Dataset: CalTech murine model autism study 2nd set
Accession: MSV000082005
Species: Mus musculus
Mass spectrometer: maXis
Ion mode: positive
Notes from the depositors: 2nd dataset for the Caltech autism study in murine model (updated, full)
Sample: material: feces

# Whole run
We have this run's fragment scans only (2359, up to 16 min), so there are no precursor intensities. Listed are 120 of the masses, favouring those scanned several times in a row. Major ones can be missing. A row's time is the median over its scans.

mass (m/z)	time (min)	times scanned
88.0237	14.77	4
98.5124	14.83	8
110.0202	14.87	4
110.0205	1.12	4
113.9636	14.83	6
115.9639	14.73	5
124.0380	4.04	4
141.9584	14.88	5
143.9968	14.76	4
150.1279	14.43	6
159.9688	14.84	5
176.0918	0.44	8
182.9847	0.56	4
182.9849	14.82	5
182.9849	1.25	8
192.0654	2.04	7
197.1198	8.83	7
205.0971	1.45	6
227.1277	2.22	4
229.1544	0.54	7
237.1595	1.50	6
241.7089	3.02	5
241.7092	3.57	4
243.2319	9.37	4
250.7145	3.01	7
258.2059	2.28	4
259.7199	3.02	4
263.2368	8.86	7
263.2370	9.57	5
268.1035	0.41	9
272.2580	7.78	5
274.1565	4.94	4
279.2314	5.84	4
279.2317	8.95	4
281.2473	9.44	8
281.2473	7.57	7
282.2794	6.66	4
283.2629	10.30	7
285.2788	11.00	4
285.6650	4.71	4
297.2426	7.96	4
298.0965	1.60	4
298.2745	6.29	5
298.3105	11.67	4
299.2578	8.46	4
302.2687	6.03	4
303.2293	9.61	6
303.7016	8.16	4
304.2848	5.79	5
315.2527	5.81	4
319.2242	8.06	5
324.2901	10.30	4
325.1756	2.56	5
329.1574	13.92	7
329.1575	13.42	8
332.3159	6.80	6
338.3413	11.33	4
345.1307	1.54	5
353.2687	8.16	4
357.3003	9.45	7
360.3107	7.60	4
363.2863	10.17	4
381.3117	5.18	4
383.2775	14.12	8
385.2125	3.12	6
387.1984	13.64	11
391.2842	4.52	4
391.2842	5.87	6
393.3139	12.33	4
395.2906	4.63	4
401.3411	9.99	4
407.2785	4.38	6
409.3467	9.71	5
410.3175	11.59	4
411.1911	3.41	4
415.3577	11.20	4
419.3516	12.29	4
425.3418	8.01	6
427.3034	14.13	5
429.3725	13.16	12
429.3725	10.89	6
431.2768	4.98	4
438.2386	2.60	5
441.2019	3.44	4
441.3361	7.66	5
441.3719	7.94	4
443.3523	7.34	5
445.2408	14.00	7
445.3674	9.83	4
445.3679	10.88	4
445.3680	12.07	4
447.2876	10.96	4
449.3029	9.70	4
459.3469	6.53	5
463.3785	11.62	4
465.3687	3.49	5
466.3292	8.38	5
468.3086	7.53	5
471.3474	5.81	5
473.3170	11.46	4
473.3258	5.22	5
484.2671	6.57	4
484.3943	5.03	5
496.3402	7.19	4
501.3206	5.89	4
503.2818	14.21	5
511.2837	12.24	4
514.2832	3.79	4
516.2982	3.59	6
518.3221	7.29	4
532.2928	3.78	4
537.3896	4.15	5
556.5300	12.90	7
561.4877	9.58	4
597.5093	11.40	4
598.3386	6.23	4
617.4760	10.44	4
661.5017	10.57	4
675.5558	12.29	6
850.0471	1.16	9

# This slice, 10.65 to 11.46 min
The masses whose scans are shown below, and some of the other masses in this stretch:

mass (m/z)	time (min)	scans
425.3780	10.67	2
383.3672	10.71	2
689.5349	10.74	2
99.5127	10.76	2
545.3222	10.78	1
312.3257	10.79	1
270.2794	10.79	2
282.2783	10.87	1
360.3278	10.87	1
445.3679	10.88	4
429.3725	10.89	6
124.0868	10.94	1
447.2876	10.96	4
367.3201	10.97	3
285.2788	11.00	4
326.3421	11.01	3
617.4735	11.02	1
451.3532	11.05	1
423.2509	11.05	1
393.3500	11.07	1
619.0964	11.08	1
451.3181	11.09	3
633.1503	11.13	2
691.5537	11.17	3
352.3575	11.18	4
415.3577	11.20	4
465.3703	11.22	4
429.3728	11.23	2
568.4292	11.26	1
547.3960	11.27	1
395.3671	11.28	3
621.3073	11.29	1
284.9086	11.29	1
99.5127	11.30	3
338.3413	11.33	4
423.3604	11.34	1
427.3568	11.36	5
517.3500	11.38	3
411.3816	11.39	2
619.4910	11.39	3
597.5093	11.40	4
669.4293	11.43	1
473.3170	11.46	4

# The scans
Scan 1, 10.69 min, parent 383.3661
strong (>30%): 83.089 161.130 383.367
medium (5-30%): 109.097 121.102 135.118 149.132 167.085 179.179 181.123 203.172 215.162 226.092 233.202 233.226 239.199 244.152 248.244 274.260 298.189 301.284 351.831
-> Best ion formula, uncertain: C28H47+. A better scan would help confirm this.

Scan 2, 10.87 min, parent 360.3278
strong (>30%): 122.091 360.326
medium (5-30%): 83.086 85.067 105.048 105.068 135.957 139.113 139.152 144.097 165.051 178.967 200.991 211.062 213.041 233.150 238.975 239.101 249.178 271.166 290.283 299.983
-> Best ion formula, uncertain: C24H42NO+. A better scan would help confirm this. Much of the strong signal is not assigned to this ion.

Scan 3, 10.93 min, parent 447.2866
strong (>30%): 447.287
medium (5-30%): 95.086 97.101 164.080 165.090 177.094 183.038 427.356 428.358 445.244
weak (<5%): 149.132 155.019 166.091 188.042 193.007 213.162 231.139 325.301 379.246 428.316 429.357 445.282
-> By mass alone: 149.132 C11H17+, 97.101 C7H13+, 95.086 C7H11+.

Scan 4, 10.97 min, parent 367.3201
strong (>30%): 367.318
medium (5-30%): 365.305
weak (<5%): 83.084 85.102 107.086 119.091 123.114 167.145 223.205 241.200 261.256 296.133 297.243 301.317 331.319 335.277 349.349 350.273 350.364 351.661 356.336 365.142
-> By mass alone: 107.086 C8H11+. Ranked ion formulas (unconfirmed): C23H43O3+ 0.13.

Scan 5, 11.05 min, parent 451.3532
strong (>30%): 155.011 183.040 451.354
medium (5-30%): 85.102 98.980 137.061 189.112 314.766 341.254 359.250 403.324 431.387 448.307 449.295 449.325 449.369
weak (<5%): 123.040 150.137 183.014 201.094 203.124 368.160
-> Ion formula C29H48NaO2+; adduct and structure open. Another ion of the same compound would help confirm this.

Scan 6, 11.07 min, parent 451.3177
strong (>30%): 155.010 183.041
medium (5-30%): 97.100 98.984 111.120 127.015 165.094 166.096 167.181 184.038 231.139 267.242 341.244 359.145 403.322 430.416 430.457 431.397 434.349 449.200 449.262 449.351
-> Best ion formula, uncertain: C23H48O6P+.
Fragment ions: 98.984: H4O4P+; 127.015: C2H8O4P+; 155.010: C3H8O5P+; 183.041: C5H12O5P+; 341.244: C16H38O5P+ (loss of C7H10O)

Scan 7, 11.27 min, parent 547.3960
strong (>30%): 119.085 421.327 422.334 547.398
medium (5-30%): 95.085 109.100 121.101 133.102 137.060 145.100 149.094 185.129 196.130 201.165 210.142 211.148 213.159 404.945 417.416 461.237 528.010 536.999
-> Best ion formula, uncertain: C31H56NaO6+.

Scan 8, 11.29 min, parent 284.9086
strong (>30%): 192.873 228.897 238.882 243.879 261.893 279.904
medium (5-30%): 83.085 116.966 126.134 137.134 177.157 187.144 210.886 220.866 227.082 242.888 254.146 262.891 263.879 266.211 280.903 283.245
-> Reads as inorganic or metal-containing ion.

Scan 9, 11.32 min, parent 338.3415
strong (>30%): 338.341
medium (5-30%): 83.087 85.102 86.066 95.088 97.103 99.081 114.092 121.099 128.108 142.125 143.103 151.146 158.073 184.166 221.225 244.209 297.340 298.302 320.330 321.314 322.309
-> Ion formula C22H44NO+; adduct and structure open.

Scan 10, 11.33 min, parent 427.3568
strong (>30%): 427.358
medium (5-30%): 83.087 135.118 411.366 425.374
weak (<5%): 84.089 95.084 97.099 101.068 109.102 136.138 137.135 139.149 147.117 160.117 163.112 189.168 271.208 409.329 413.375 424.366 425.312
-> Best ion formula, uncertain: C29H47O2+.

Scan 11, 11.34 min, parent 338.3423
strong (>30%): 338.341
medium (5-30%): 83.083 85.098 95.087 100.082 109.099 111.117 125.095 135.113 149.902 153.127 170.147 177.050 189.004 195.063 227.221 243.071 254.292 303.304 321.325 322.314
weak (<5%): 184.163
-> Ion formula C22H44NO+; adduct and structure open. A better scan would help confirm this.

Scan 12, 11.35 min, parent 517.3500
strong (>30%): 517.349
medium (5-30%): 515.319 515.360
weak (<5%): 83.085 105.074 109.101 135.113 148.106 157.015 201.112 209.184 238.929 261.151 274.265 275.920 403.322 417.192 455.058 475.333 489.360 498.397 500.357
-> By mass alone: 109.101 C8H13+, 83.085 C6H11+.

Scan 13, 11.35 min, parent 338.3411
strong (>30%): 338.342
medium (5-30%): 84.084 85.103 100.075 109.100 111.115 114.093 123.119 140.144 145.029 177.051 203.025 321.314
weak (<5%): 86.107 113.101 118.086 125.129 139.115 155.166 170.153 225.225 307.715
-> Best ion formula, uncertain: C22H44NO+.

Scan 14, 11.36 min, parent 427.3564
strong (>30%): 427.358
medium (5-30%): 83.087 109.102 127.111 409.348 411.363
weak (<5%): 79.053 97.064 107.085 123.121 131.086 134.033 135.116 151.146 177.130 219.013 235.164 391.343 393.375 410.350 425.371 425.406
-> Ion formula C29H47O2+; adduct and structure open.

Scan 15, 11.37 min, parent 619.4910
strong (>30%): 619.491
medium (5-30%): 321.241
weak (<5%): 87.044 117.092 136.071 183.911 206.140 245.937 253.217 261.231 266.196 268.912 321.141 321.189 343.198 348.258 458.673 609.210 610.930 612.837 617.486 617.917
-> Best ion formula, uncertain: C36H68NaO6+. A better scan would help confirm this.
Fragment ions: 87.044: C4H7O2+; 253.217: C16H29O2+; 321.241: C18H34NaO3+; 619.491: precursor

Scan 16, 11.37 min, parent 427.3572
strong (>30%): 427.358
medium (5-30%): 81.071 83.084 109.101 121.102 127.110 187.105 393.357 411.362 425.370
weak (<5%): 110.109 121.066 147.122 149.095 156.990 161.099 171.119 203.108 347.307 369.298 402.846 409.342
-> Ion formula C29H47O2+; adduct and structure open.

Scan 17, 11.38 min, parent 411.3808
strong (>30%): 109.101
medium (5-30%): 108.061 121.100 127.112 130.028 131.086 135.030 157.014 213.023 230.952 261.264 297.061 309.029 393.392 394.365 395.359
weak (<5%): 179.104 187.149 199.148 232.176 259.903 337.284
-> By mass alone: 135.030 C5H3N4O+, 131.086 C10H11+, 127.112 C8H15O+, 109.101 C8H13+.

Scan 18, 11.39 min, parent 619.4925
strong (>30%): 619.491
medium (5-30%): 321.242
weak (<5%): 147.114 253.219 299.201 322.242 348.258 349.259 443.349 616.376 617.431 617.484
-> Best ion formula, uncertain: C36H68NaO6+. Another ion of the same compound would help confirm this.
Fragment ions: 299.201: C20H27O2+; 321.242: C20H33O3+; 349.259: C18H37O6+; 443.349: C27H48NaO3+ (loss of C9H20O3)

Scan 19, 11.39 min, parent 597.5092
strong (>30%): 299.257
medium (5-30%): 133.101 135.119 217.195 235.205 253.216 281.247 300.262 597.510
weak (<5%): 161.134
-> Best ion formula, uncertain: C36H69O6+.
Fragment ions: 133.101: C10H13+; 217.195: C16H25+; 253.216: C16H29O2+; 281.247: C18H33O2+; 299.257: C18H35O3+; 597.510: precursor

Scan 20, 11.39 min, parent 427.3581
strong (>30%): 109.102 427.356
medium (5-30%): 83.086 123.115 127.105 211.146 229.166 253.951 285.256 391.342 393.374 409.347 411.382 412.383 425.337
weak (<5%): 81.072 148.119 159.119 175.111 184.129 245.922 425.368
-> Ion formula C29H47O2+; adduct and structure open. A better scan would help confirm this.
Fragment ions: 83.086: C6H11+; 109.102: C8H13+; 175.111: C12H15O+; 409.347: C29H45O+ (loss of H2O); 427.356: precursor

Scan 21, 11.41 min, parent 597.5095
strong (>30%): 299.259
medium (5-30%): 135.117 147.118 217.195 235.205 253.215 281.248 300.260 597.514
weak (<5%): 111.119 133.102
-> Best ion formula, uncertain: C36H69O6+.
Fragment ions: 133.102: C10H13+; 135.117: C10H15+; 147.118: C11H15+; 217.195: C16H25+; 253.215: C16H29O2+; 281.248: C18H33O2+; 299.259: C18H35O3+; 597.514: precursor

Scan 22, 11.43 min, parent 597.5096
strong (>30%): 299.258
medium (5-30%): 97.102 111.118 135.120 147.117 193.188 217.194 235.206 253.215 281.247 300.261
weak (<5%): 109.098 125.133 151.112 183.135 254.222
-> Best ion formula, uncertain: C36H69O6+.
Fragment ions: 97.102: C7H13+; 125.133: C9H17+; 147.117: C11H15+; 151.112: C10H15O+; 217.194: C16H25+; 235.206: C16H27O+; 281.247: C18H33O2+; 299.258: C18H35O3+

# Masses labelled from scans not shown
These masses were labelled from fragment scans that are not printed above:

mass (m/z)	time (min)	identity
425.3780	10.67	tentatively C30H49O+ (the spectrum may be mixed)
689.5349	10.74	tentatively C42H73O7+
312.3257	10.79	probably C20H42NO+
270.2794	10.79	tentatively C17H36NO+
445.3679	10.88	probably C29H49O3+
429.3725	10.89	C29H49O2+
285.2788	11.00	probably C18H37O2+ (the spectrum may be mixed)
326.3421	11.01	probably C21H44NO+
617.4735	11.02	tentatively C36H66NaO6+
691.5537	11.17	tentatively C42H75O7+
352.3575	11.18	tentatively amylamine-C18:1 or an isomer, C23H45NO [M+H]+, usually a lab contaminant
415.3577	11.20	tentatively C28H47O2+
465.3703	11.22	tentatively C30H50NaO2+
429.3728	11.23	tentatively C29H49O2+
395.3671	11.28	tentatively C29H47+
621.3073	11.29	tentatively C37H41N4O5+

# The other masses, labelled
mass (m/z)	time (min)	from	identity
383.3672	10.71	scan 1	tentatively C28H47+
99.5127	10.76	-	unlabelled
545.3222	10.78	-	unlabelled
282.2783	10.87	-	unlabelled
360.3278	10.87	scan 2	tentatively C24H42NO+ (the spectrum may be mixed)
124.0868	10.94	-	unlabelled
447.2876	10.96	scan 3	unlabelled
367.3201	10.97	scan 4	unlabelled
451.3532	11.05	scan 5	probably C29H48NaO2+
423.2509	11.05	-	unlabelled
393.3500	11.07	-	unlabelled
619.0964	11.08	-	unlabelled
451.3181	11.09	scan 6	tentatively C23H48O6P+
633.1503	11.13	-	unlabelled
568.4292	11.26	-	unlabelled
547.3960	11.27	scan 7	tentatively C31H56NaO6+
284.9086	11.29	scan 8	probably an inorganic or metal-containing ion
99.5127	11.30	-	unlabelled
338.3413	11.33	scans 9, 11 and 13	probably C22H44NO+
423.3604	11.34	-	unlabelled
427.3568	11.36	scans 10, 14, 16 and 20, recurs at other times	tentatively C29H47O2+ (perhaps background, or a peak's tail)
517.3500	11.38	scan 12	unlabelled
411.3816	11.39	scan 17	unlabelled
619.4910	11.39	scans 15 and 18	tentatively C36H68NaO6+
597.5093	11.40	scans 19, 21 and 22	tentatively C36H69O6+
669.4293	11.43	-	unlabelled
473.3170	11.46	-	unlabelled